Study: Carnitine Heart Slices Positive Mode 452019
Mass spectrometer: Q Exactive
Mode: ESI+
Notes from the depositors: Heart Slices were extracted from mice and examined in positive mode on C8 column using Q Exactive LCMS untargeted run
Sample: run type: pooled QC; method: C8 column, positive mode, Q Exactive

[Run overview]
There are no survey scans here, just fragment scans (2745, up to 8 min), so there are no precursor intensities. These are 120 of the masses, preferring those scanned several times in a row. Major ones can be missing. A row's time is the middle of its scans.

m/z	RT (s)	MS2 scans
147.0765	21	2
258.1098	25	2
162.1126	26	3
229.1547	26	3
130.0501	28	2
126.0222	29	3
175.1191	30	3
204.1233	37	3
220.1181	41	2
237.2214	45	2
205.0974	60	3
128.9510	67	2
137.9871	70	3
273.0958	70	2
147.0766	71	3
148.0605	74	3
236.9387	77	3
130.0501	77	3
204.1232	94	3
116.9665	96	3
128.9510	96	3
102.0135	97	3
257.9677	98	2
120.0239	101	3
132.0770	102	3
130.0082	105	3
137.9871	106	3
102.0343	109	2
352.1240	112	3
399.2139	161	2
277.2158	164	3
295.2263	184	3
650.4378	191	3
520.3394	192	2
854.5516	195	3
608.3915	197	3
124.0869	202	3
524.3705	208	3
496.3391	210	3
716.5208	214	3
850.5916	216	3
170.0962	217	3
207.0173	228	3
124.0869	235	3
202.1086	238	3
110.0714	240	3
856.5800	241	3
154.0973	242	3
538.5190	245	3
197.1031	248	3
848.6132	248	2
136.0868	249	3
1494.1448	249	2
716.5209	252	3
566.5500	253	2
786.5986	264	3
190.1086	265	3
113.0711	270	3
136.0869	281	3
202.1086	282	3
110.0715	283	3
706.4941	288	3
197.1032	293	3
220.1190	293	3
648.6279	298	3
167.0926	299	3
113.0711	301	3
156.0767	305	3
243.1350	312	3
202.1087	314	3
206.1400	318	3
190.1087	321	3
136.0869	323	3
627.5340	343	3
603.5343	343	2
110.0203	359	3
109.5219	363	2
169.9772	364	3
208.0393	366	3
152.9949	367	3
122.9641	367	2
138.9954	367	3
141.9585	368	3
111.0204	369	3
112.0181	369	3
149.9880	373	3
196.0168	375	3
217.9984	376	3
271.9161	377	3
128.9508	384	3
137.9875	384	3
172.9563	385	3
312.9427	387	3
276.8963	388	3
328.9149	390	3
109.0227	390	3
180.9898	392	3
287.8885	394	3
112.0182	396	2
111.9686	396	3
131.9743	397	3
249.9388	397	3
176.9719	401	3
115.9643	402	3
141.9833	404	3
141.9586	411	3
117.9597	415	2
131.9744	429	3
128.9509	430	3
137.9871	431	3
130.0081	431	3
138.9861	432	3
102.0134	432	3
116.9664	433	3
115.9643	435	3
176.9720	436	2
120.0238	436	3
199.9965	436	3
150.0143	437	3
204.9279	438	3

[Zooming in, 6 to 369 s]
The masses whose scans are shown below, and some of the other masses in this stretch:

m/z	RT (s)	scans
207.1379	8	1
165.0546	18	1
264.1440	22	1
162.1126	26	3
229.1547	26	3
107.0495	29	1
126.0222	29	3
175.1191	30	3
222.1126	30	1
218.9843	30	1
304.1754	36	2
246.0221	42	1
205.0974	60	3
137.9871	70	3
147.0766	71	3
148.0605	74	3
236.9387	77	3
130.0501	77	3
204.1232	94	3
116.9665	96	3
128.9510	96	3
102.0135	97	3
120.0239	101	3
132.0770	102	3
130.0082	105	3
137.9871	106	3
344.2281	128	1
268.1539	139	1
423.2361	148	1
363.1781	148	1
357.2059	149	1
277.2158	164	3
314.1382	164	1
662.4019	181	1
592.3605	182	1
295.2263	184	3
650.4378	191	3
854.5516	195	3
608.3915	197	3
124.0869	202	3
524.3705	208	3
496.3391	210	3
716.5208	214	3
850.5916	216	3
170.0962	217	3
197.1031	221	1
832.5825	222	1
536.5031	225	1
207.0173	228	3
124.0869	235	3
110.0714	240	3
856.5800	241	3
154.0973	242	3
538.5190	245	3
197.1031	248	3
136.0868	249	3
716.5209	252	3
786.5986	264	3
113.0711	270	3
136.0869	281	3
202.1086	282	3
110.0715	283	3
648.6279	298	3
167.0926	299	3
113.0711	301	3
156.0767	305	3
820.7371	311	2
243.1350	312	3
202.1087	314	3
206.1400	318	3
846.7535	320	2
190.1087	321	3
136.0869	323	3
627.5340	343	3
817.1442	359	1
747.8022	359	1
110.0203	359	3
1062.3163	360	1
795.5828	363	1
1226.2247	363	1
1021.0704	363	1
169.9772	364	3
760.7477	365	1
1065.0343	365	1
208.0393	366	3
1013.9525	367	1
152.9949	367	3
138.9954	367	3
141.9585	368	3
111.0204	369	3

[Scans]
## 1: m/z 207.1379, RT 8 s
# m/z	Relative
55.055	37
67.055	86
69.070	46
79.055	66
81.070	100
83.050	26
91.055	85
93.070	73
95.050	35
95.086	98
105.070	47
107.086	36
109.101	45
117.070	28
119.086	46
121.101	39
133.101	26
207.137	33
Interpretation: Composition C13H19O2+; not identified further.
Peak formulas, by exact mass: 207.137 = C13H19O2+ (precursor); 133.101 = C10H13+ (loss of C3H6O2); 121.101 = C9H13+ (loss of C4H6O2); 119.086 = C9H11+ (loss of C4H8O2); 117.070 = C9H9+ (loss of C4H10O2); 109.101 = C8H13+ (loss of C5H6O2); 107.086 = C8H11+; 105.070 = C8H9+; 95.086 = C7H11+; 95.050 = C6H7O+; 93.070 = C7H9+; 91.055 = C7H7+; 83.050 = C5H7O+; 81.070 = C6H9+; 79.055 = C6H7+; 69.070 = C5H9+; 67.055 = C5H7+; 55.055 = C4H7+

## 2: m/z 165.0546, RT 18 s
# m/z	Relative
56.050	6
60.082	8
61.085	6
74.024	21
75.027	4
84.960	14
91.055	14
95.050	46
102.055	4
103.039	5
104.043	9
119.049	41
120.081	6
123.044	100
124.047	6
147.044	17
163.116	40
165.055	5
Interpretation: Composition C9H9O3+; not identified further.
Peak formulas, by exact mass: 165.055 = C9H9O3+ (precursor); 147.044 = C9H7O2+ (loss of H2O); 123.044 = C7H7O2+ (loss of C2H2O); 119.049 = C8H7O+ (loss of CH2O2); 95.050 = C6H7O+ (loss of C3H2O2); 91.055 = C7H7+ (loss of C2H2O3)

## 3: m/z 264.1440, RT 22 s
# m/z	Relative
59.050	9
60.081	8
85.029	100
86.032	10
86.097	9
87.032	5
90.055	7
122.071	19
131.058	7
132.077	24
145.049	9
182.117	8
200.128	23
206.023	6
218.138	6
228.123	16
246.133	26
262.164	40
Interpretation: Level 3: CAR 4:0;O2 | C11H21NO6 | [M+H]+. The places of the oxygens and of any double bond are not determined.
Peak formulas, by exact mass: 246.133 = C11H20NO5+ (loss of H2O); 228.123 = C11H18NO4+ (loss of 2 H2O); 218.138 = C10H20NO4+ (loss of CH2O2); 200.128 = C10H18NO3+ (loss of CH2O2 + H2O); 182.117 = C10H16NO2+; 145.049 = C6H9O4+; 90.055 = C3H8NO2+; 86.097 = C5H12N+; 85.029 = C4H5O2+; 60.081 = C3H10N+; 59.050 = C3H7O+

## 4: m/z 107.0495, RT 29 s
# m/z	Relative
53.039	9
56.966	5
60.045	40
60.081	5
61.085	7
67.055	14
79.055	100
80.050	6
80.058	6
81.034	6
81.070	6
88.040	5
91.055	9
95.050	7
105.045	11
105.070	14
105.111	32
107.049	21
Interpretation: Composition C7H7O+; not identified further. May be an in-source fragment.
Peak formulas, by exact mass: 107.049 = C7H7O+ (precursor); 81.034 = C5H5O+ (loss of C2H2); 79.055 = C6H7+ (loss of CO); 53.039 = C4H5+ (loss of C3H2O)

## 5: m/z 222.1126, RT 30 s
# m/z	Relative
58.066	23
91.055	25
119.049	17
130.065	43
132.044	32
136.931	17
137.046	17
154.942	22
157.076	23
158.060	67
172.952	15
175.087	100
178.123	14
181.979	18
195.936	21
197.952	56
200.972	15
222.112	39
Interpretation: Best ion formula, uncertain: C12H16NO3+. The call may need more than this one scan.

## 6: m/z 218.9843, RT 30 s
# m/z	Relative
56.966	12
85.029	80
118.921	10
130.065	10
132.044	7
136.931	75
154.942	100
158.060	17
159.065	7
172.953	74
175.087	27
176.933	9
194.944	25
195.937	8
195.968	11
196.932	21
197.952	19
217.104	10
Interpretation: Reads as inorganic or metal-containing ion. A better scan would help confirm this.

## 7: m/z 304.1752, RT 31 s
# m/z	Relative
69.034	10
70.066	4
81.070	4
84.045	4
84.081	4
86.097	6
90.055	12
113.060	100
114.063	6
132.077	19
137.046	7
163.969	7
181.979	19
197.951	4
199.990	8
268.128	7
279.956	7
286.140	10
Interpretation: [M+NH4]+ of C14H22O6; best candidate, uncertain: C=C(C)C(=O)OCCOCCOCCOC(=O)C(=C)C. Class: Carboxylic acids and derivatives.
Peak formulas, by exact mass: 137.046 = C4H9O5+; 113.060 = C6H9O2+; 81.070 = C6H9+; 69.034 = C4H5O+
Ranked candidates for C14H22O6 [M+NH4]+: C=C(C)C(=O)OCCOCCOCCOC(=O)C(=C)C, p=0.55; other, p=0.45

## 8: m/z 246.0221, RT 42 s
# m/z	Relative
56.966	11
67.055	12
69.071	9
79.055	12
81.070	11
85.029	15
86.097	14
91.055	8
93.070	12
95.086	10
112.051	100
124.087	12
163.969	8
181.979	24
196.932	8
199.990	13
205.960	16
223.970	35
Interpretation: Formula: undetermined. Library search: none.

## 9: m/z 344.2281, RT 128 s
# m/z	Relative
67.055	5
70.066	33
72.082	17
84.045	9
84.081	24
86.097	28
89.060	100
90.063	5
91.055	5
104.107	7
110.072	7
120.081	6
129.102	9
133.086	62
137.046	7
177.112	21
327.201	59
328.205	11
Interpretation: Composition C14H34NO8+; not identified further. Class: Organooxygen compounds.
Peak formulas, by exact mass: 327.201 = C14H31O8+ (loss of NH3); 177.112 = C8H17O4+; 137.046 = C4H9O5+; 133.086 = C6H13O3+; 91.055 = C7H7+; 89.060 = C4H9O2+; 67.055 = C5H7+

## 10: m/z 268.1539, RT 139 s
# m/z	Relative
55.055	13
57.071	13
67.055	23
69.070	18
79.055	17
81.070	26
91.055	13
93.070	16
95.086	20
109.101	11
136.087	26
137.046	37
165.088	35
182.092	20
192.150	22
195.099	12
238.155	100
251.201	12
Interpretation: Best ion formula, uncertain: C14H22NO4+.

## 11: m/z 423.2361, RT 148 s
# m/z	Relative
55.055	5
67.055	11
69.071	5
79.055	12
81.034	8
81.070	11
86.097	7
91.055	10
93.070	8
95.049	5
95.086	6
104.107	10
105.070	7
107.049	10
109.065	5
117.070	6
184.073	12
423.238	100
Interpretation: By mass alone: 117.070 C9H9+, 109.065 C7H9O+, 105.070 C8H9+, 104.107 C5H14NO+, 95.086 C7H11+, 95.049 C6H7O+, 93.070 C7H9+, 91.055 C7H7+, 86.097 C5H12N+, 81.070 C6H9+, 81.034 C5H5O+, 79.055 C6H7+, 69.071 C5H9+, 67.055 C5H7+, 55.055 C4H7+. Formula: undetermined. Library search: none.

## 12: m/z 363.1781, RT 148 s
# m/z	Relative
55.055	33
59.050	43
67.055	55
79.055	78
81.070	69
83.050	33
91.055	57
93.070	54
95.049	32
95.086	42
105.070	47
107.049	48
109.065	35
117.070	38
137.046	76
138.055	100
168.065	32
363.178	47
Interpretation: By mass alone: 117.070 C9H9+, 109.065 C7H9O+, 107.049 C7H7O+, 105.070 C8H9+, 95.086 C7H11+, 95.049 C6H7O+, 93.070 C7H9+, 91.055 C7H7+, 83.050 C5H7O+, 81.070 C6H9+, 79.055 C6H7+, 67.055 C5H7+, 59.050 C3H7O+, 55.055 C4H7+. Formula: undetermined. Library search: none.

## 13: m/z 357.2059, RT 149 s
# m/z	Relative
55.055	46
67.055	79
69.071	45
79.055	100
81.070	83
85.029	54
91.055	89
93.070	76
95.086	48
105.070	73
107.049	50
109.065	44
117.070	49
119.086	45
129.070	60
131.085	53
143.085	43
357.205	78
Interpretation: By mass alone: 143.085 C11H11+, 131.085 C10H11+, 129.070 C10H9+, 119.086 C9H11+, 117.070 C9H9+, 107.049 C7H7O+, 105.070 C8H9+, 95.086 C7H11+, 93.070 C7H9+, 91.055 C7H7+, 85.029 C4H5O2+, 81.070 C6H9+, 79.055 C6H7+, 69.071 C5H9+, 67.055 C5H7+, 55.055 C4H7+. Formula: undetermined. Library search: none.

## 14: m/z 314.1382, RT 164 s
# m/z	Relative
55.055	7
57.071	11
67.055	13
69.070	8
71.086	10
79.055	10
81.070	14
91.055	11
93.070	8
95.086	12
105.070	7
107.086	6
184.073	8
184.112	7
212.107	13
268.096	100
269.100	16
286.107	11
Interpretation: Composition C18H20NO4+; not identified further.
Peak formulas, by exact mass: 286.107 = C16H16NO4+ (loss of C2H4); 268.096 = C16H14NO3+ (loss of C2H6O); 212.107 = C14H14NO+; 184.112 = C13H14N+; 107.086 = C8H11+; 105.070 = C8H9+; 95.086 = C7H11+; 93.070 = C7H9+; 91.055 = C7H7+; 81.070 = C6H9+; 79.055 = C6H7+; 71.086 = C5H11+; 69.070 = C5H9+; 67.055 = C5H7+; 57.071 = C4H9+; 55.055 = C4H7+

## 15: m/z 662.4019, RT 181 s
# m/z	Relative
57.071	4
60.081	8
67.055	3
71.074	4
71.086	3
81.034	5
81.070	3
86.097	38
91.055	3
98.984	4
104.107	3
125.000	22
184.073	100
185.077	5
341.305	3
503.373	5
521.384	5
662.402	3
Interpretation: Composition C33H61NO10P+; not identified further. Class: Glycerophospholipids.
Peak formulas, by exact mass: 662.402 = C33H61NO10P+ (precursor); 521.384 = C31H53O6+; 503.373 = C31H51O5+; 184.073 = C5H15NO4P+; 125.000 = C2H6O4P+; 98.984 = H4O4P+; 86.097 = C5H12N+; 81.034 = C5H5O+; 60.081 = C3H10N+; 57.071 = C4H9+

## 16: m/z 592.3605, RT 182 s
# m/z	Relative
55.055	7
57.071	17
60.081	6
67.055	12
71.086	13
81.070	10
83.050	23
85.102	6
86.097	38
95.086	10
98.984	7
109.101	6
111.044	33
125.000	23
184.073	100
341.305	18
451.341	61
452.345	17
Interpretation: Composition C29H55NO9P+; not identified further. Class: Glycerophospholipids.
Peak formulas, by exact mass: 451.341 = C27H47O5+; 341.305 = C21H41O3+; 184.073 = C5H15NO4P+; 125.000 = C2H6O4P+; 111.044 = C6H7O2+; 109.101 = C8H13+; 98.984 = H4O4P+; 95.086 = C7H11+; 86.097 = C5H12N+; 85.102 = C6H13+; 83.050 = C5H7O+; 81.070 = C6H9+; 71.086 = C5H11+; 67.055 = C5H7+; 60.081 = C3H10N+; 57.071 = C4H9+; 55.055 = C4H7+

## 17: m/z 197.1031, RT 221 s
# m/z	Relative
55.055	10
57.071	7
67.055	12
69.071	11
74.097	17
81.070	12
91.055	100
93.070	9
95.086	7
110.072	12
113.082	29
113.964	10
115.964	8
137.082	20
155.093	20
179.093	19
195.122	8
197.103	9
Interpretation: Best ion formula, uncertain: C8H13N4O2+. This ion alone may not settle the call.
Peak formulas, by exact mass: 197.103 = C8H13N4O2+ (precursor); 179.093 = C8H11N4O+ (loss of H2O); 155.093 = C6H11N4O+ (loss of C2H2O); 137.082 = C6H9N4+ (loss of C2H4O2); 113.082 = C4H9N4+ (loss of C4H4O2); 110.072 = C5H8N3+ (loss of C3H5NO2); 81.070 = C6H9+; 69.071 = C5H9+; 67.055 = C5H7+; 57.071 = C4H9+; 55.055 = C4H7+

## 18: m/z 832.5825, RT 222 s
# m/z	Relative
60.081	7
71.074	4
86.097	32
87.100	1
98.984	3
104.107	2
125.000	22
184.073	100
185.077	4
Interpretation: Composition C46H84NNaO8P+; not identified further. This ion alone may not settle the call.
Peak formulas, by exact mass: 86.097 = C5H12N+; 60.081 = C3H10N+

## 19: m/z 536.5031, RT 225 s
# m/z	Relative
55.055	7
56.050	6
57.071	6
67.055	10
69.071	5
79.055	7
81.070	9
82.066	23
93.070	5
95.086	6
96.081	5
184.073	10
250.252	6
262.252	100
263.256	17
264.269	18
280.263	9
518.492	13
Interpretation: Likely formula C34H65NO3 ([M+H]+, ion C34H66NO3+).
Peak formulas, by exact mass: 518.492 = C34H64NO2+ (loss of H2O); 280.263 = C18H34NO+; 264.269 = C18H34N+; 262.252 = C18H32N+; 96.081 = C6H10N+; 95.086 = C7H11+; 93.070 = C7H9+; 82.066 = C5H8N+; 81.070 = C6H9+; 79.055 = C6H7+; 69.071 = C5H9+; 67.055 = C5H7+; 57.071 = C4H9+; 56.050 = C3H6N+; 55.055 = C4H7+

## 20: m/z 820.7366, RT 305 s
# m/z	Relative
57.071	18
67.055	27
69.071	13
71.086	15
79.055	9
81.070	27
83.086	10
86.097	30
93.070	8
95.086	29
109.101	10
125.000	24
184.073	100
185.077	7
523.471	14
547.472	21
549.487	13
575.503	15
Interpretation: Level 4: C51H98NO6+.
Peak formulas, by exact mass: 575.503 = C37H67O4+; 549.487 = C35H65O4+; 547.472 = C35H63O4+; 523.471 = C33H63O4+; 109.101 = C8H13+; 95.086 = C7H11+; 93.070 = C7H9+; 86.097 = C5H12N+; 83.086 = C6H11+; 81.070 = C6H9+; 79.055 = C6H7+; 71.086 = C5H11+; 69.071 = C5H9+; 67.055 = C5H7+; 57.071 = C4H9+

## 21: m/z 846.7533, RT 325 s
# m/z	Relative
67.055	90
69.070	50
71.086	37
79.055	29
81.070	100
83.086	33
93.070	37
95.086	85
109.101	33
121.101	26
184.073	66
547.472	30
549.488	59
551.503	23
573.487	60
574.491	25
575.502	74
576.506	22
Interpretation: The ion is best explained as C53H100NO6+.
Peak formulas, by exact mass: 575.502 = C37H67O4+; 573.487 = C37H65O4+; 551.503 = C35H67O4+; 549.488 = C35H65O4+; 547.472 = C35H63O4+; 121.101 = C9H13+; 109.101 = C8H13+; 95.086 = C7H11+; 93.070 = C7H9+; 83.086 = C6H11+; 81.070 = C6H9+; 79.055 = C6H7+; 71.086 = C5H11+; 69.070 = C5H9+; 67.055 = C5H7+

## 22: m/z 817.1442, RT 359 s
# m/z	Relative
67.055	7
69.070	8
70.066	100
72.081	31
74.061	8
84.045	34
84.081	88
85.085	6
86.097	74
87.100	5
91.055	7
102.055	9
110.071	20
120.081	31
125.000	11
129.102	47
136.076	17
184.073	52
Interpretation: By mass alone: 120.081 C8H10N+, 110.071 C5H8N3+, 102.055 C4H8NO2+, 91.055 C7H7+, 86.097 C5H12N+, 84.081 C5H10N+, 84.045 C4H6NO+, 74.061 C3H8NO+, 72.081 C4H10N+, 70.066 C4H8N+, 69.070 C5H9+, 67.055 C5H7+. Formula: undetermined. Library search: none.

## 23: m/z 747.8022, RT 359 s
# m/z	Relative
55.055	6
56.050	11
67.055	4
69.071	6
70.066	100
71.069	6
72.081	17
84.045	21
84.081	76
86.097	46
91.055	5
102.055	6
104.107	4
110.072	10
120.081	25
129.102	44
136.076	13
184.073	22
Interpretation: By mass alone: 120.081 C8H10N+, 110.072 C5H8N3+, 102.055 C4H8NO2+, 86.097 C5H12N+, 84.081 C5H10N+, 84.045 C4H6NO+, 72.081 C4H10N+, 70.066 C4H8N+, 69.071 C5H9+, 56.050 C3H6N+, 55.055 C4H7+. Formula: undetermined. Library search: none.

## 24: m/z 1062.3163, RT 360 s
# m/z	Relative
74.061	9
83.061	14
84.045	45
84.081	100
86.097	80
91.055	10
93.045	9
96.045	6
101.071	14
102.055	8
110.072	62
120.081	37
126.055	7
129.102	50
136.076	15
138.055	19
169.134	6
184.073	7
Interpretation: By mass alone: 120.081 C8H10N+, 110.072 C5H8N3+, 102.055 C4H8NO2+, 101.071 C4H9N2O+, 96.045 C5H6NO+, 93.045 C5H5N2+, 91.055 C7H7+, 86.097 C5H12N+, 84.081 C5H10N+, 84.045 C4H6NO+, 83.061 C4H7N2+, 74.061 C3H8NO+. Formula: undetermined. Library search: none.

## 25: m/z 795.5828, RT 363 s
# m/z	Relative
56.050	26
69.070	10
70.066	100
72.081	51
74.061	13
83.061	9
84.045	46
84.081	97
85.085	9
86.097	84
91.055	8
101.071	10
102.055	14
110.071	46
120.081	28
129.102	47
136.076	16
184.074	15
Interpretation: By mass alone: 120.081 C8H10N+, 110.071 C5H8N3+, 102.055 C4H8NO2+, 101.071 C4H9N2O+, 91.055 C7H7+, 86.097 C5H12N+, 84.081 C5H10N+, 84.045 C4H6NO+, 83.061 C4H7N2+, 74.061 C3H8NO+, 72.081 C4H10N+, 70.066 C4H8N+, 69.070 C5H9+, 56.050 C3H6N+. Formula: undetermined. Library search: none.

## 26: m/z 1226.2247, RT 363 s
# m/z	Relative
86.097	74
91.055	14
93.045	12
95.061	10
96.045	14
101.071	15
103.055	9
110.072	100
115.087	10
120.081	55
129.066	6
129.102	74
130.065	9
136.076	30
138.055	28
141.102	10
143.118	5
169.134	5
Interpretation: By mass alone: 138.055 C7H8NO2+, 130.065 C9H8N+, 129.066 C5H9N2O2+, 120.081 C8H10N+, 115.087 C5H11N2O+, 110.072 C5H8N3+, 103.055 C8H7+, 101.071 C4H9N2O+, 96.045 C5H6NO+, 95.061 C5H7N2+, 93.045 C5H5N2+, 91.055 C7H7+, 86.097 C5H12N+. Formula: undetermined. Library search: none.

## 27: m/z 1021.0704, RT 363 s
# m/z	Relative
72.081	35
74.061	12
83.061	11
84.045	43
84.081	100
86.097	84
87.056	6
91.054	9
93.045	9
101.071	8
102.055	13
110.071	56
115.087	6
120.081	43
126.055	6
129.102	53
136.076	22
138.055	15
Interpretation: By mass alone: 138.055 C7H8NO2+, 120.081 C8H10N+, 115.087 C5H11N2O+, 110.071 C5H8N3+, 102.055 C4H8NO2+, 101.071 C4H9N2O+, 93.045 C5H5N2+, 91.054 C7H7+, 87.056 C3H7N2O+, 86.097 C5H12N+, 84.081 C5H10N+, 84.045 C4H6NO+, 83.061 C4H7N2+, 74.061 C3H8NO+, 72.081 C4H10N+. Formula: undetermined. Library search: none.

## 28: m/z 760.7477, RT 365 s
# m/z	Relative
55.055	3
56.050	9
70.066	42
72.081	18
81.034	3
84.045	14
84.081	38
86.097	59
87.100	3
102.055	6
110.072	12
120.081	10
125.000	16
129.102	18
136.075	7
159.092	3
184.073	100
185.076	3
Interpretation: By mass alone: 120.081 C8H10N+, 110.072 C5H8N3+, 102.055 C4H8NO2+, 86.097 C5H12N+, 84.081 C5H10N+, 84.045 C4H6NO+, 72.081 C4H10N+, 70.066 C4H8N+, 56.050 C3H6N+. Formula: undetermined. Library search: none.

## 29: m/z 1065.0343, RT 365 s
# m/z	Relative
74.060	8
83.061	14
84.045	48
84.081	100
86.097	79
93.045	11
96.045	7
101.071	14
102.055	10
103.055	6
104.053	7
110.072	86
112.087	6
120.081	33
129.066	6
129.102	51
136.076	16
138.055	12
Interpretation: By mass alone: 129.066 C5H9N2O2+, 120.081 C8H10N+, 112.087 C5H10N3+, 110.072 C5H8N3+, 103.055 C8H7+, 102.055 C4H8NO2+, 101.071 C4H9N2O+, 96.045 C5H6NO+, 93.045 C5H5N2+, 86.097 C5H12N+, 84.081 C5H10N+, 84.045 C4H6NO+, 83.061 C4H7N2+, 74.060 C3H8NO+. Formula: undetermined. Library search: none.

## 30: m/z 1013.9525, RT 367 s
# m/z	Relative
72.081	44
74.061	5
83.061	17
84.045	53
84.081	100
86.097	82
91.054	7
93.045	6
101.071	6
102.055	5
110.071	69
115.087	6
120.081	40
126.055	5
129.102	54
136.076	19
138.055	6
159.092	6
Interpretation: By mass alone: 159.092 C10H11N2+, 120.081 C8H10N+, 115.087 C5H11N2O+, 110.071 C5H8N3+, 102.055 C4H8NO2+, 101.071 C4H9N2O+, 93.045 C5H5N2+, 91.054 C7H7+, 86.097 C5H12N+, 84.081 C5H10N+, 84.045 C4H6NO+, 83.061 C4H7N2+, 74.061 C3H8NO+, 72.081 C4H10N+. Formula: undetermined. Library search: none.

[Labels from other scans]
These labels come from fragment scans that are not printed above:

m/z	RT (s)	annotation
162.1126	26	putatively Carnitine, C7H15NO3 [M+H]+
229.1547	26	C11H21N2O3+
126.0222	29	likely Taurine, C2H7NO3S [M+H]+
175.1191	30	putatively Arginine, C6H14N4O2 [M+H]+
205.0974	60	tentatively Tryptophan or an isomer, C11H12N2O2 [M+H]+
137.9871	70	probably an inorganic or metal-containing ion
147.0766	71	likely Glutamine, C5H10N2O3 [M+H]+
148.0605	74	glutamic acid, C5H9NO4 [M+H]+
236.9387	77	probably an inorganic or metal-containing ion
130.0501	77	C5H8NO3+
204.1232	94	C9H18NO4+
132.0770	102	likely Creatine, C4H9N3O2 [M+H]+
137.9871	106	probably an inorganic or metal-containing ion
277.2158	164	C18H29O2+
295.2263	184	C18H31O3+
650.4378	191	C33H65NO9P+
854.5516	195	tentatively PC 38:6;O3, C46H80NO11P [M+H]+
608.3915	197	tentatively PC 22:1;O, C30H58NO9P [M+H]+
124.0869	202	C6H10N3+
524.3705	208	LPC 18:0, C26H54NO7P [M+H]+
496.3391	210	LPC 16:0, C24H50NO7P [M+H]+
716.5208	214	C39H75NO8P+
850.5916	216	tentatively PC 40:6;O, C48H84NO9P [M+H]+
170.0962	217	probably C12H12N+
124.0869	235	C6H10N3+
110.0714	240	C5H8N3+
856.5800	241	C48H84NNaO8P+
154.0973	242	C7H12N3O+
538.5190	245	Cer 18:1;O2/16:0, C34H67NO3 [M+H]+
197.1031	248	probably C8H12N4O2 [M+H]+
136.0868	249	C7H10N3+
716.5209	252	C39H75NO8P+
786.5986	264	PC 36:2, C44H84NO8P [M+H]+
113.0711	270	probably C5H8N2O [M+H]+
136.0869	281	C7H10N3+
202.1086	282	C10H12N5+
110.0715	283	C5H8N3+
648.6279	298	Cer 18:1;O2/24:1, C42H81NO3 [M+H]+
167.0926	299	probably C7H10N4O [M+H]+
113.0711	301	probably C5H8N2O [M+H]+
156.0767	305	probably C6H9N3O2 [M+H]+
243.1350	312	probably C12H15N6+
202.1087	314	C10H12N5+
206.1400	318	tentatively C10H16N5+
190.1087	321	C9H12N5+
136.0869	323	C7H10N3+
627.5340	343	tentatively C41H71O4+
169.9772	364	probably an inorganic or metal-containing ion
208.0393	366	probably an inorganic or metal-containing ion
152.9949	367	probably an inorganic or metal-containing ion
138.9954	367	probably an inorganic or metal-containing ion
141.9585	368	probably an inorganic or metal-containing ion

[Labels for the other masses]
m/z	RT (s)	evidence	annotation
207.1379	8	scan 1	C13H19O2+
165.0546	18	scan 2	C9H9O3+
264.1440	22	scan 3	CAR 4:0;O2, C11H21NO6 [M+H]+
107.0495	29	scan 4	probably C7H7O+
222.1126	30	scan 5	tentatively C12H16NO3+
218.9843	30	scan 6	probably an inorganic or metal-containing ion
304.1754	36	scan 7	tentatively C=C(C)C(=O)OCCOCCOCCOC(=O)C(=C)C, C14H22O6 [M+NH4]+, usually a lab contaminant
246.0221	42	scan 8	unknown
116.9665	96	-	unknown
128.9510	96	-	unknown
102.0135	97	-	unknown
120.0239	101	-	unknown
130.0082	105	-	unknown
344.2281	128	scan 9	C14H34NO8+
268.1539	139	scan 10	tentatively C14H22NO4+
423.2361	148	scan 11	unknown
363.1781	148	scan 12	unknown
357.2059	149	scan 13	unknown
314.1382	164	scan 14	C18H20NO4+
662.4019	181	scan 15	C33H61NO10P+
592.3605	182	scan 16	C29H55NO9P+
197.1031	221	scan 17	tentatively C8H13N4O2+
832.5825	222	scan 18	probably C46H84NNaO8P+
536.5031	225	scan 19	probably C34H65NO3 [M+H]+
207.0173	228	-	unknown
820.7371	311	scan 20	C51H98NO6+
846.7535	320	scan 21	C53H100NO6+
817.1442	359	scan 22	unknown
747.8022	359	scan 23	unknown
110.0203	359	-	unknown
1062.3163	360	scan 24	unknown
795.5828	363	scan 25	unknown
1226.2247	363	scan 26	unknown
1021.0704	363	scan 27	unknown
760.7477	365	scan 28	unknown
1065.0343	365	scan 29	unknown
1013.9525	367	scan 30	unknown
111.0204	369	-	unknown